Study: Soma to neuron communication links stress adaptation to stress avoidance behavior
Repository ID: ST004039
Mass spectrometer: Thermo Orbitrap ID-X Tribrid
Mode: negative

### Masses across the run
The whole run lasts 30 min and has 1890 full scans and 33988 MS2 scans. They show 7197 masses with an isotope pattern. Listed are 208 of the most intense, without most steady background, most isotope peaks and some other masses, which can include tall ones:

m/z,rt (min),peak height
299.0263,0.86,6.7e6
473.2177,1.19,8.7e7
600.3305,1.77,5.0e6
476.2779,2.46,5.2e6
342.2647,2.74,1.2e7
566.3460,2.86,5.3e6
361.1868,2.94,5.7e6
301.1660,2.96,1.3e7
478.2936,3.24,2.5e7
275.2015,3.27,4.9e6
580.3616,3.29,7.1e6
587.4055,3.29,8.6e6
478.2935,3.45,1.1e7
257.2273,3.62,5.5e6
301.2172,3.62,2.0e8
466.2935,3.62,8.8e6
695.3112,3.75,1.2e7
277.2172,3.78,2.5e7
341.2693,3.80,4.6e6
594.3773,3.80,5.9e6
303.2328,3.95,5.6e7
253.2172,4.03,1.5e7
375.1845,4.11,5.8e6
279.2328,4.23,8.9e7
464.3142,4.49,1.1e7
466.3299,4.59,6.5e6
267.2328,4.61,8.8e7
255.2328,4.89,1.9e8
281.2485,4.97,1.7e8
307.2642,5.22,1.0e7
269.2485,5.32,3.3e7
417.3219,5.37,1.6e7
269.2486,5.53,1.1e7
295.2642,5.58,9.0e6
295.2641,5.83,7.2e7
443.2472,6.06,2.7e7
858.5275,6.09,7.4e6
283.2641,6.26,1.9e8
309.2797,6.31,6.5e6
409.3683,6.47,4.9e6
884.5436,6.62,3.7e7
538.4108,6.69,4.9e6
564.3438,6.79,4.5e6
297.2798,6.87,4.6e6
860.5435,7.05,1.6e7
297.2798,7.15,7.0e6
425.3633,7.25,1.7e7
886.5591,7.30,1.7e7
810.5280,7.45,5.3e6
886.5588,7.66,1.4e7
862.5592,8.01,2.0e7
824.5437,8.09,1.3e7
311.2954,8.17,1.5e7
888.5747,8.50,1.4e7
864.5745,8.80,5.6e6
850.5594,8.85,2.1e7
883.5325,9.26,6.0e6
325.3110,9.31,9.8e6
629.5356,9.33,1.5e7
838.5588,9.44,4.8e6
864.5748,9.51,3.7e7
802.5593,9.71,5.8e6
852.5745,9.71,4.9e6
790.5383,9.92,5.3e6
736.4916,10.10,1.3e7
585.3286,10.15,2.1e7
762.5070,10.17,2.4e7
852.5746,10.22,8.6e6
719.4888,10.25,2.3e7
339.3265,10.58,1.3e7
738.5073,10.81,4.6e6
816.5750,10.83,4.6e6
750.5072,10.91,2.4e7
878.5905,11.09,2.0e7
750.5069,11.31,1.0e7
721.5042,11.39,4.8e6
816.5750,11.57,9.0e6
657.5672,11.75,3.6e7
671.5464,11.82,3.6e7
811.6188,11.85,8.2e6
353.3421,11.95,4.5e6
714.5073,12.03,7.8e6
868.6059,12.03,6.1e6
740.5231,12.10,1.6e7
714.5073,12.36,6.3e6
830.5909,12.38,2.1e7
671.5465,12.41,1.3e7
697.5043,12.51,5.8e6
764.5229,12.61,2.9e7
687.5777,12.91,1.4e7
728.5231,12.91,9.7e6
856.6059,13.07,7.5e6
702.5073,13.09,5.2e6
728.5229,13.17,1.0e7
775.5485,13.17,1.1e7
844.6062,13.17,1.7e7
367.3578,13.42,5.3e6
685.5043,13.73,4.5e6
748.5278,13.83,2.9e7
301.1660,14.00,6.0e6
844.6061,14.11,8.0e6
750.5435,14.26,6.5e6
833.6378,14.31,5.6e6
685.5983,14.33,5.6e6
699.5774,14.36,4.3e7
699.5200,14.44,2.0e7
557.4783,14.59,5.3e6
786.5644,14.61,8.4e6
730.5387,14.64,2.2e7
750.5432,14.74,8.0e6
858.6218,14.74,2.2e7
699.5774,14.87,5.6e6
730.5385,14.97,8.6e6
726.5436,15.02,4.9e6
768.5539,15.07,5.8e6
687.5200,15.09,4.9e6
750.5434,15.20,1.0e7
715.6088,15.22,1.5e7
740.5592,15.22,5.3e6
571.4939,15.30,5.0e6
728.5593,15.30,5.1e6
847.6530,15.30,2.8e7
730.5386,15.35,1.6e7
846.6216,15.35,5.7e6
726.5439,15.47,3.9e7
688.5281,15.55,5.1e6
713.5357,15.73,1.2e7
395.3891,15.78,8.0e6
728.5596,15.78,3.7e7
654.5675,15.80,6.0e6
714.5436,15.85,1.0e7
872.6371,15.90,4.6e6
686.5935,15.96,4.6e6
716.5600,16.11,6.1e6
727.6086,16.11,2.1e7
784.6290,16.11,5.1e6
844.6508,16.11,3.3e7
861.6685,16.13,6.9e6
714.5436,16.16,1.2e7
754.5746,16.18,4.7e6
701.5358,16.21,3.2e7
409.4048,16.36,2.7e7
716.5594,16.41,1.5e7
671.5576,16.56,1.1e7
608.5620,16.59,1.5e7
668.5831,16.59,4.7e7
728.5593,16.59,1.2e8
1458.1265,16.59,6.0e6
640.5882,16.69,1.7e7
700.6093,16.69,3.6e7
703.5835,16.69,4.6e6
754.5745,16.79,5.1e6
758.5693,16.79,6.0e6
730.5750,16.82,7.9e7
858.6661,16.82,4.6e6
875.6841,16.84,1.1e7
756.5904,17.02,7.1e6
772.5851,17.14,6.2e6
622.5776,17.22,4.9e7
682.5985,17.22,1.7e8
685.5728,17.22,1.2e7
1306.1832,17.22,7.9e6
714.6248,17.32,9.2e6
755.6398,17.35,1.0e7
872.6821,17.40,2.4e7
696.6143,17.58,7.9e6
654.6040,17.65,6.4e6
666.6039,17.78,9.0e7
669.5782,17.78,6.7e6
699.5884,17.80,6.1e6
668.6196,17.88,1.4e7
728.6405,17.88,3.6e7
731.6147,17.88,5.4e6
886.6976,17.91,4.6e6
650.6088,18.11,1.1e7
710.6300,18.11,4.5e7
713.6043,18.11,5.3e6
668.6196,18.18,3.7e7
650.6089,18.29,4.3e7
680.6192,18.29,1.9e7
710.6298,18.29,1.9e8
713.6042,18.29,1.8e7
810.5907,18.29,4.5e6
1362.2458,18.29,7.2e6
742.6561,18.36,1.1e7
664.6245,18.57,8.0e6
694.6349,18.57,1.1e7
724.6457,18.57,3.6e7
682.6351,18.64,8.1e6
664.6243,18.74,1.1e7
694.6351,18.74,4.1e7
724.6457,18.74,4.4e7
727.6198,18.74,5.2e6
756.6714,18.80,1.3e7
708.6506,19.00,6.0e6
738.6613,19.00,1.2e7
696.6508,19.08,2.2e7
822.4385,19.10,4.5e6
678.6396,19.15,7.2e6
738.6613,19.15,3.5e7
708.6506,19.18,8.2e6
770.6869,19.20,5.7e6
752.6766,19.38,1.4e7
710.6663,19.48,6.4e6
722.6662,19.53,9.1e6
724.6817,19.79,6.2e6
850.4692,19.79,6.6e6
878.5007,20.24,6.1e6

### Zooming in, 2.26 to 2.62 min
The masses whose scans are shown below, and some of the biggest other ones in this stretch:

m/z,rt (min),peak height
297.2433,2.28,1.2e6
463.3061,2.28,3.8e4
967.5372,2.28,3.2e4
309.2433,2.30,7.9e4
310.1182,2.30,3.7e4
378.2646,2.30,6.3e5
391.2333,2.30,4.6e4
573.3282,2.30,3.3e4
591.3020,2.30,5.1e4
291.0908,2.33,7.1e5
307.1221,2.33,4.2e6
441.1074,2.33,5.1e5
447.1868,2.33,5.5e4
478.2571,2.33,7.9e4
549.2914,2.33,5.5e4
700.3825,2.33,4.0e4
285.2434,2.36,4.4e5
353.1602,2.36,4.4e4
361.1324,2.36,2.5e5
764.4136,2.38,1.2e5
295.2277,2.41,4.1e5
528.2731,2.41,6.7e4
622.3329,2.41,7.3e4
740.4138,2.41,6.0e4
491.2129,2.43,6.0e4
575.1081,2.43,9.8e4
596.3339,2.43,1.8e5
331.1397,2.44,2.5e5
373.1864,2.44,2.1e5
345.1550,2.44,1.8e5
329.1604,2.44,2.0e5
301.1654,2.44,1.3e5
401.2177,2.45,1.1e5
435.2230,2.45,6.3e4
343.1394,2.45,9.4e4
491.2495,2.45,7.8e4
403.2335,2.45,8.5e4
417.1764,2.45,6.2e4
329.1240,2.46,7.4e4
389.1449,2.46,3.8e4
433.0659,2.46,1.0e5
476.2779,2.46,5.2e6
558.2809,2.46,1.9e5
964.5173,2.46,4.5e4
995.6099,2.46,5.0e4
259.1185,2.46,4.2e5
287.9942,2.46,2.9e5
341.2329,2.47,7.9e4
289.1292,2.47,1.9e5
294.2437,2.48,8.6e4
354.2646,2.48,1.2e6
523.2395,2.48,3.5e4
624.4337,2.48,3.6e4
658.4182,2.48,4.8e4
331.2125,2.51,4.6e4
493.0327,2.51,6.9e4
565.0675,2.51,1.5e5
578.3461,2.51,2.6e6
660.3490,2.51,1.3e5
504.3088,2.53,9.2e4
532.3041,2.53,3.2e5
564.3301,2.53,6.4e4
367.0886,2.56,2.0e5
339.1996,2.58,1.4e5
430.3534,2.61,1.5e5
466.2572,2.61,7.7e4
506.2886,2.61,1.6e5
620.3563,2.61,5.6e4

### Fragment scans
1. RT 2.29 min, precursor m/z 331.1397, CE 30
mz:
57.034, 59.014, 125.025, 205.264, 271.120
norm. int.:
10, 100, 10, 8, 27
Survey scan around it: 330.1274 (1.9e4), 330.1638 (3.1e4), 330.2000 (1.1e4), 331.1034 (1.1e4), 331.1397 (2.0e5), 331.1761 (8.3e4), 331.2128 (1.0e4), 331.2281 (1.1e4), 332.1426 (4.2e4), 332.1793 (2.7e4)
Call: Ion formula C15H23O8-; adduct and structure open.
Peak assignments:
57.034 C3H5O-
59.014 C2H3O2-
125.025 C6H5O3-

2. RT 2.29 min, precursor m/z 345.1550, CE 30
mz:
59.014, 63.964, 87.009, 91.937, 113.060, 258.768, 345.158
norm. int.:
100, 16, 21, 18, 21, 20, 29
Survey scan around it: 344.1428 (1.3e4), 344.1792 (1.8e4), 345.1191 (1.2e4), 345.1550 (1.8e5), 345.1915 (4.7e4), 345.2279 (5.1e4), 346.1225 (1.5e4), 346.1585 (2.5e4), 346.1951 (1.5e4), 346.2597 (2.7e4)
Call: Ion formula C16H25O8-; adduct and structure open.
Peak assignments:
59.014 C2H3O2-
87.009 C3H3O3-
113.060 C6H9O2-
345.158 C16H25O8- precursor

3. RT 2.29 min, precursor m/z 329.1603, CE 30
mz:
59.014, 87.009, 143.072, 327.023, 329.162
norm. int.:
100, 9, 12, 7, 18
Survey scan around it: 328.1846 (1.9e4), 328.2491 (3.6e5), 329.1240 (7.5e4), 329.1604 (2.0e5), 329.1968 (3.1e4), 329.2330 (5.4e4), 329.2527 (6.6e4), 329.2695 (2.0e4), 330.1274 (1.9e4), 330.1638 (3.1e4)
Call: Tentative composition C16H25O7-. This scan alone may not settle the call. The spectrum may be mixed.
Peak assignments:
59.014 C2H3O2-
87.009 C3H3O3-
143.072 C7H11O3-
329.162 C16H25O7- precursor

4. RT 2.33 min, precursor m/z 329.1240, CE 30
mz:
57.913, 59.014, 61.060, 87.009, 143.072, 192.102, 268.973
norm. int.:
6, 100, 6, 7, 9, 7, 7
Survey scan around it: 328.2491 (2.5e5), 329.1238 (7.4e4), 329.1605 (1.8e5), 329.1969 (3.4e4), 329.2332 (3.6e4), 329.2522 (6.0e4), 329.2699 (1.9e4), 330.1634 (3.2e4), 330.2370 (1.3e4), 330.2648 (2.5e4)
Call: Tentative composition C15H21O8-. This scan alone may not settle the call. The spectrum may be mixed.
Peak assignments:
59.014 C2H3O2-
87.009 C3H3O3-
143.072 C7H11O3-

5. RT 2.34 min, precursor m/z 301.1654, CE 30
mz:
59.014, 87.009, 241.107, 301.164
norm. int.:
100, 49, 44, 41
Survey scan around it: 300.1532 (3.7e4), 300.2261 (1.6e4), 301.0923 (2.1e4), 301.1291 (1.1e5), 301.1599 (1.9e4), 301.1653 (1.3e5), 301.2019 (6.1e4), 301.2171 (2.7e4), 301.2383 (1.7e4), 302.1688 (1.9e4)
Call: Ion formula C15H25O6-; adduct and structure open.
Peak assignments:
59.014 C2H3O2-
87.009 C3H3O3-
241.107 C12H17O5- (C3H8O lost)
301.164 C15H25O6- precursor

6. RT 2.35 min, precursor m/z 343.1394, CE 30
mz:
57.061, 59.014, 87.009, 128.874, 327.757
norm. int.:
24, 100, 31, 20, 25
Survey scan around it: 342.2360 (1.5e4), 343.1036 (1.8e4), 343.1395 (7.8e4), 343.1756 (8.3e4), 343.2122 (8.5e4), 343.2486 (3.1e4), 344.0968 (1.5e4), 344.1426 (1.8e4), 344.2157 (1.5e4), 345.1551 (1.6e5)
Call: Ion formula C16H23O8-; adduct and structure open.
Peak assignments:
59.014 C2H3O2-
87.009 C3H3O3-

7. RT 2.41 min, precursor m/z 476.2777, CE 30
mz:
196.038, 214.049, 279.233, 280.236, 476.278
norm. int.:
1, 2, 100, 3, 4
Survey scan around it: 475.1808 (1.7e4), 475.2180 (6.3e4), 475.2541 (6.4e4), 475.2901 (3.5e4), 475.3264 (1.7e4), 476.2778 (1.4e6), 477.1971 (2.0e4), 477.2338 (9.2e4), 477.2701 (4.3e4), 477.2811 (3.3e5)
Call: Ion C23H43NO7P-, likely [M-H]- of C23H44NO7P; structure open.
Peak assignments:
279.233 C18H31O2-
476.278 C23H43NO7P- precursor

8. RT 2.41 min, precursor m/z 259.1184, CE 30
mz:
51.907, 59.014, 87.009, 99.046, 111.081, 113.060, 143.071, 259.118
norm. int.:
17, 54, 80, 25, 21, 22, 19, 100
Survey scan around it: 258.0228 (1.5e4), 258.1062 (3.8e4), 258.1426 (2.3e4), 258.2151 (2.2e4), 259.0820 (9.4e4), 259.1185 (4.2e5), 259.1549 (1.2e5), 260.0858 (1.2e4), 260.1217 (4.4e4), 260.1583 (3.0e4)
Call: Ion formula C12H19O6-; adduct and structure open.
Peak assignments:
59.014 C2H3O2-
87.009 C3H3O3-
99.046 C5H7O2-
111.081 C7H11O-
113.060 C6H9O2-
143.071 C7H11O3-
259.118 C12H19O6- precursor

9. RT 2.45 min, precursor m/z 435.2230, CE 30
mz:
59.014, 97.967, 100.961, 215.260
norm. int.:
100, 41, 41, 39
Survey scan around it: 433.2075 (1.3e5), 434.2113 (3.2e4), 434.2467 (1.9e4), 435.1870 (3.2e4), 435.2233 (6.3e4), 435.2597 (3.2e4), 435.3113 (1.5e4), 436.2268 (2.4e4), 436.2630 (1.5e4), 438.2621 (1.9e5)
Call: Tentative composition C20H35O10-. This scan alone may not settle the call. Much of the strong signal is not assigned to this ion. The spectrum may be mixed.

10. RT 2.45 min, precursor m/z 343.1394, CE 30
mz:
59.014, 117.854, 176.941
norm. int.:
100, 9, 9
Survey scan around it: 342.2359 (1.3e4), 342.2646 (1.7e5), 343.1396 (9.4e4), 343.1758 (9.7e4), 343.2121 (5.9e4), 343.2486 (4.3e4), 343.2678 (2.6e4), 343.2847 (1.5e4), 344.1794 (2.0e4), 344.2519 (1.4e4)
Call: Tentative composition C16H23O8-. The spectrum may be mixed.
Peak assignments:
59.014 C2H3O2-

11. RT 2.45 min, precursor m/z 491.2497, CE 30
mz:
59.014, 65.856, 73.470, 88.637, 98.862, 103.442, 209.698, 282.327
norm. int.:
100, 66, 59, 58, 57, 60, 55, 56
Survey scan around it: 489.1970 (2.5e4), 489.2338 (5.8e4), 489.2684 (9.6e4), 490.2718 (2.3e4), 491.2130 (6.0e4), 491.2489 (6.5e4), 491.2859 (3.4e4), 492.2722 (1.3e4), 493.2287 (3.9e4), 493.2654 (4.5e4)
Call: Tentative composition C23H39O11-. This scan alone may not settle the call. Much of the strong signal is not assigned to this ion. The spectrum may be mixed.

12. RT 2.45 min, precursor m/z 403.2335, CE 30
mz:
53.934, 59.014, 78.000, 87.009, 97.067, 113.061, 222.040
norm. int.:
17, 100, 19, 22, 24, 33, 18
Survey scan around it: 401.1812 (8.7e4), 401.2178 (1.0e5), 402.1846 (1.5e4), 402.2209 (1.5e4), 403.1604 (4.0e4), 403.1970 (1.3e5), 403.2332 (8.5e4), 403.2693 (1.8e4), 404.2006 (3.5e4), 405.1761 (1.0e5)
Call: Ion formula C20H35O8-; adduct and structure open.
Peak assignments:
59.014 C2H3O2-
87.009 C3H3O3-
97.067 C6H9O-
113.061 C6H9O2-

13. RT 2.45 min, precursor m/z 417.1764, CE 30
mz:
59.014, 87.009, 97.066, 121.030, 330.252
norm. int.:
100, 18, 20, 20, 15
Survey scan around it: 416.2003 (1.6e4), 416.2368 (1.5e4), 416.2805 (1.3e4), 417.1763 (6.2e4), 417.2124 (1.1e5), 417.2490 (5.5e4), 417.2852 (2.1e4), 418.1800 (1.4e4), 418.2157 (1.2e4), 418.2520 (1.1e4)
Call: Ion formula C19H29O10-; adduct and structure open. This scan alone may not settle the call. The spectrum may be mixed.
Peak assignments:
59.014 C2H3O2-
87.009 C3H3O3-
97.066 C6H9O-
121.030 C7H5O2-

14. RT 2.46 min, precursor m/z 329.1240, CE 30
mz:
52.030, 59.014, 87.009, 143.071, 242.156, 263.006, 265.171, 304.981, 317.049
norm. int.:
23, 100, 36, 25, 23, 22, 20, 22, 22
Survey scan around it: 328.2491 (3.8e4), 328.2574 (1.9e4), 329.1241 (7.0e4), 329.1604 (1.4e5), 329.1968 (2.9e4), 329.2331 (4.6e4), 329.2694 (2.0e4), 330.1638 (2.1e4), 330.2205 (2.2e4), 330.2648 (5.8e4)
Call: Ion formula C15H21O8-; adduct and structure open. This scan alone may not settle the call. The spectrum may be mixed.
Peak assignments:
59.014 C2H3O2-
87.009 C3H3O3-
143.071 C7H11O3-

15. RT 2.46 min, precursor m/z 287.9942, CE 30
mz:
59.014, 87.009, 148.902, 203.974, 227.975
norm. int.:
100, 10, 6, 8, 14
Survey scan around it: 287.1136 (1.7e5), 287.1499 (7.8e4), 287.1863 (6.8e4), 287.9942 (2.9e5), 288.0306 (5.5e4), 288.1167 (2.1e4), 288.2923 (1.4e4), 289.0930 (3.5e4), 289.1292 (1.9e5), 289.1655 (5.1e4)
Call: Tentative formulas, best first: C10H8Cl2N3O3-, score 0.30; C8H8N3O5P2-, score 0.16.

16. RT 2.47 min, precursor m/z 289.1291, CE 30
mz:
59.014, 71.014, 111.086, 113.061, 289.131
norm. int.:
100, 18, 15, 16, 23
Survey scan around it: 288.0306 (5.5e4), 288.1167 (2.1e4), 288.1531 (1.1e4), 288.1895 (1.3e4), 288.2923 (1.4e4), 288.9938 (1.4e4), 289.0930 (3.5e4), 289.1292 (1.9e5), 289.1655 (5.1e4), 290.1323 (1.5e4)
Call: Ion C13H21O7-, likely [M-H]- of C13H22O7; structure open.
Peak assignments:
59.014 C2H3O2-
71.014 C3H3O2-
113.061 C6H9O2-
289.131 C13H21O7- precursor

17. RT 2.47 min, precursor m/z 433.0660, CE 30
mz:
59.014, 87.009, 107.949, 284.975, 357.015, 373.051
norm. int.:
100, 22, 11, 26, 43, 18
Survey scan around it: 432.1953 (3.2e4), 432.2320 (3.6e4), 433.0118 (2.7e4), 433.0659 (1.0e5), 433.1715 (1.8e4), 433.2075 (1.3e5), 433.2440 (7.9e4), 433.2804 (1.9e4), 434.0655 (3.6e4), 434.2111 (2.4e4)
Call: No annotation. The spectrum may be mixed.

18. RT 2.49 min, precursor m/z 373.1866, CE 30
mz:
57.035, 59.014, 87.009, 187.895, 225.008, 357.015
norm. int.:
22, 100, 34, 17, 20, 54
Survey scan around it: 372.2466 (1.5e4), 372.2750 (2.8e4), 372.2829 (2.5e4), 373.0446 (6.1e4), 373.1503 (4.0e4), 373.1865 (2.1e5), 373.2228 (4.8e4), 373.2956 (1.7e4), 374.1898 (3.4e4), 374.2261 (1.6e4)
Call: Tentative composition C18H29O8-. This scan alone may not settle the call.
Peak assignments:
57.035 C3H5O-
59.014 C2H3O2-
87.009 C3H3O3-

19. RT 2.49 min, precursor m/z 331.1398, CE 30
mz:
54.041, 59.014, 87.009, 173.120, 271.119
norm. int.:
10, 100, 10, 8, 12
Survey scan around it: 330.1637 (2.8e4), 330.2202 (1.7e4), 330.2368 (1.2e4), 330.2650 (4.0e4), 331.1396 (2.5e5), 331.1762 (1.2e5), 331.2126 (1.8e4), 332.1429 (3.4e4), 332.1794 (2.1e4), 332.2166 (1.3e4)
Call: Ion formula C15H23O8-; adduct and structure open.
Peak assignments:
59.014 C2H3O2-
87.009 C3H3O3-
271.119 C13H19O6- (C2H4O2 lost)

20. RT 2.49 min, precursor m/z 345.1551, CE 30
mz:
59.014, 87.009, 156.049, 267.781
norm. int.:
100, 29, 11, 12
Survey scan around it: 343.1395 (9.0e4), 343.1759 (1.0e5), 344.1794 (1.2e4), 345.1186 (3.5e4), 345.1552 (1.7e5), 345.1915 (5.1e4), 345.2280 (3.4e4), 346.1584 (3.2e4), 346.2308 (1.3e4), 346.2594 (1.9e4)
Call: Tentative composition C16H25O8-.
Peak assignments:
59.014 C2H3O2-
87.009 C3H3O3-

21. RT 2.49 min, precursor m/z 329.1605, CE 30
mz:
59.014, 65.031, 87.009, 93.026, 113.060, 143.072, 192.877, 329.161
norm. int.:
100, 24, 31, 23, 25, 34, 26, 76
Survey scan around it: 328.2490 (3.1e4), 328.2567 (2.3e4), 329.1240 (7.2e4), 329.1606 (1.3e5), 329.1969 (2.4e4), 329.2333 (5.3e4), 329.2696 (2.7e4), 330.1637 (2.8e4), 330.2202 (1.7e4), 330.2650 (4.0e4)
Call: Tentative composition C16H25O7-. This scan alone may not settle the call. The spectrum may be mixed.
Peak assignments:
59.014 C2H3O2-
87.009 C3H3O3-
143.072 C7H11O3-
329.161 C16H25O7- precursor

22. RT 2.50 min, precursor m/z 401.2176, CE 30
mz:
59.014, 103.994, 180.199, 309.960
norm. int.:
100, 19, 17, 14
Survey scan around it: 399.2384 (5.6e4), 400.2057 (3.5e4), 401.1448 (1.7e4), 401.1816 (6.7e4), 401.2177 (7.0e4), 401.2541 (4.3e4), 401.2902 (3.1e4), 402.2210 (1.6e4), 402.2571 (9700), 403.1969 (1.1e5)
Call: Ion formula C20H33O8-; adduct and structure open.
Peak assignments:
59.014 C2H3O2-

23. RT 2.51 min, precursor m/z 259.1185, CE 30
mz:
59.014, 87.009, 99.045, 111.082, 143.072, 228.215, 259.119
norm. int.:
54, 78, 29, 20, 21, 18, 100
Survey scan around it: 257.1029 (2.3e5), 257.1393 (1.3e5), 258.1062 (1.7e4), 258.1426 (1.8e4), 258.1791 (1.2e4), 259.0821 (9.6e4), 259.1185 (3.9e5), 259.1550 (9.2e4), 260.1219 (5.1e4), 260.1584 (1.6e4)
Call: Ion formula C12H19O6-; adduct and structure open.
Peak assignments:
59.014 C2H3O2-
87.009 C3H3O3-
99.045 C5H7O2-
111.082 C7H11O-
143.072 C7H11O3-
259.119 C12H19O6- precursor

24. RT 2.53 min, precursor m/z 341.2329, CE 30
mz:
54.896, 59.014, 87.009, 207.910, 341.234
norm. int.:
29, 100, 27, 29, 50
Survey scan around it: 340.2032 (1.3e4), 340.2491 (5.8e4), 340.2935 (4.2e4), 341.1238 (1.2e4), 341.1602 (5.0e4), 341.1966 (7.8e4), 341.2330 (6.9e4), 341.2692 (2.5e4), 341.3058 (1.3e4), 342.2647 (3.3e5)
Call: Ion formula C19H33O5-; adduct and structure open.
Peak assignments:
59.014 C2H3O2-
87.009 C3H3O3-
341.234 C19H33O5- precursor

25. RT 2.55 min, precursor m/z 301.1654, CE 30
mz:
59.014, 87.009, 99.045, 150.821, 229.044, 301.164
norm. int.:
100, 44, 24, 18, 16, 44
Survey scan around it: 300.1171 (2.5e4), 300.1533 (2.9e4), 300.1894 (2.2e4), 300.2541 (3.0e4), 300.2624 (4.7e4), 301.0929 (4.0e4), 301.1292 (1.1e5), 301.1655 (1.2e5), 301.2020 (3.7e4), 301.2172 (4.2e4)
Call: Ion formula C15H25O6-; adduct and structure open.
Peak assignments:
59.014 C2H3O2-
87.009 C3H3O3-
99.045 C5H7O2-
301.164 C15H25O6- precursor

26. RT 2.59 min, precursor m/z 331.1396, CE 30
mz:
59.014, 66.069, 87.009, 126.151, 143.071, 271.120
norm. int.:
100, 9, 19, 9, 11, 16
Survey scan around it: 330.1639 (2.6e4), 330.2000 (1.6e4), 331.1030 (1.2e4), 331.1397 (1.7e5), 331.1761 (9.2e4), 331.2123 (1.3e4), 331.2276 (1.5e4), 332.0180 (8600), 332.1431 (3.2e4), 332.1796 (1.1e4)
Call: Ion formula C15H23O8-; adduct and structure open.
Peak assignments:
59.014 C2H3O2-
87.009 C3H3O3-
143.071 C7H11O3-

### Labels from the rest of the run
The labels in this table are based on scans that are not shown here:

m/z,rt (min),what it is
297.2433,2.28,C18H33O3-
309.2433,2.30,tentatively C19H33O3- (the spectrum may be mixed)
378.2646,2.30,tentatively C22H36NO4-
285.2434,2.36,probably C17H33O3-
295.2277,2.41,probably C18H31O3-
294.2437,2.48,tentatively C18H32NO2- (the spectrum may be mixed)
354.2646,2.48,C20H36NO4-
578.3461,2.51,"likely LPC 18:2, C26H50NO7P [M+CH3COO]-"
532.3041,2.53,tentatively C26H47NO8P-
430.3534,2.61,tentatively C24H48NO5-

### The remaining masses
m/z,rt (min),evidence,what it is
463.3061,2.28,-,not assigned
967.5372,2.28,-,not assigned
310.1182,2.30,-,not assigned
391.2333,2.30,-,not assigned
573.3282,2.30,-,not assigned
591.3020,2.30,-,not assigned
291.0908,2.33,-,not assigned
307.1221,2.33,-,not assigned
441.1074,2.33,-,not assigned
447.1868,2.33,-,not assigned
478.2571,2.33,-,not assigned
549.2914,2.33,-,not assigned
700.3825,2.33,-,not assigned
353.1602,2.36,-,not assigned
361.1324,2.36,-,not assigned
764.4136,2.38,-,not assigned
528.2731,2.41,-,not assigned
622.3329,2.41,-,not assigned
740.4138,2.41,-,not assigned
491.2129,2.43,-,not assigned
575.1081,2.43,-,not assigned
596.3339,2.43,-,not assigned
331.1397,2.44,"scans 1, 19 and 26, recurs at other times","C15H23O8- (perhaps background, or a peak's tail)"
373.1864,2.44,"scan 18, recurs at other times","tentatively C18H29O8- (perhaps background, or a peak's tail)"
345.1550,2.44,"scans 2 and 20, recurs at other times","C16H25O8- (perhaps background, or a peak's tail)"
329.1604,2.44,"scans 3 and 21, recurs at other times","tentatively C16H25O7- (the spectrum may be mixed) (perhaps background, or a peak's tail)"
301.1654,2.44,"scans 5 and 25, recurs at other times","C15H25O6- (perhaps background, or a peak's tail)"
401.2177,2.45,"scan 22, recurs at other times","C20H33O8- (perhaps background, or a peak's tail)"
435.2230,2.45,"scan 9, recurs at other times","tentatively C20H35O10- (the spectrum may be mixed) (perhaps background, or a peak's tail)"
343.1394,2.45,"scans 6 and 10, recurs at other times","C16H23O8- (perhaps background, or a peak's tail)"
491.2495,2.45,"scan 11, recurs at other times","tentatively C23H39O11- (the spectrum may be mixed) (perhaps background, or a peak's tail)"
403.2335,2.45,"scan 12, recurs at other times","C20H35O8- (perhaps background, or a peak's tail)"
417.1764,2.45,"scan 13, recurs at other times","probably C19H29O10- (the spectrum may be mixed) (perhaps background, or a peak's tail)"
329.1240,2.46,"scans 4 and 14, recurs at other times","tentatively C15H21O8- (the spectrum may be mixed) (perhaps background, or a peak's tail)"
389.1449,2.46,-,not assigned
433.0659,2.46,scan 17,not assigned
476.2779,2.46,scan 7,probably C23H44NO7P [M-H]-
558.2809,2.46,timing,probably [M-H+CH3COONa]- of the molecule that gives 476.2779 (C23H44NO7P)
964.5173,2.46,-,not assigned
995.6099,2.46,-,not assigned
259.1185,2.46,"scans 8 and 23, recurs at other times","C12H19O6- (perhaps background, or a peak's tail)"
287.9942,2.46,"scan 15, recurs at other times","not assigned (perhaps background, or a peak's tail)"
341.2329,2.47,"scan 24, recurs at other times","C19H33O5- (perhaps background, or a peak's tail)"
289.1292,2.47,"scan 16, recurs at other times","probably C13H22O7 [M-H]- (perhaps background, or a peak's tail)"
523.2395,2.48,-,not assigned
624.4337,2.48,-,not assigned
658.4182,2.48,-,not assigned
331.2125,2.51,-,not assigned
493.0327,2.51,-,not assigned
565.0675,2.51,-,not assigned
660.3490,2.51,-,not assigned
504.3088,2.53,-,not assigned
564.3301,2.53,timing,probably [M+HCOO]- of the molecule that gives 578.3461 (likely LPC 18:2)
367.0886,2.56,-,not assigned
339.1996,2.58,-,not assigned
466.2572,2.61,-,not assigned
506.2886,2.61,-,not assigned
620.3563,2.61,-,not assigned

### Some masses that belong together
- At 2.46 min, 2 masses probably come from one molecule, C23H44NO7P: 476.2779 [M-H]- and 558.2809 [M-H+CH3COONa]-.
- At 2.51 min, 2 masses probably come from one molecule, likely LPC 18:2 (C26H50NO7P): 578.3461 [M+CH3COO]- and 564.3301 [M+HCOO]-.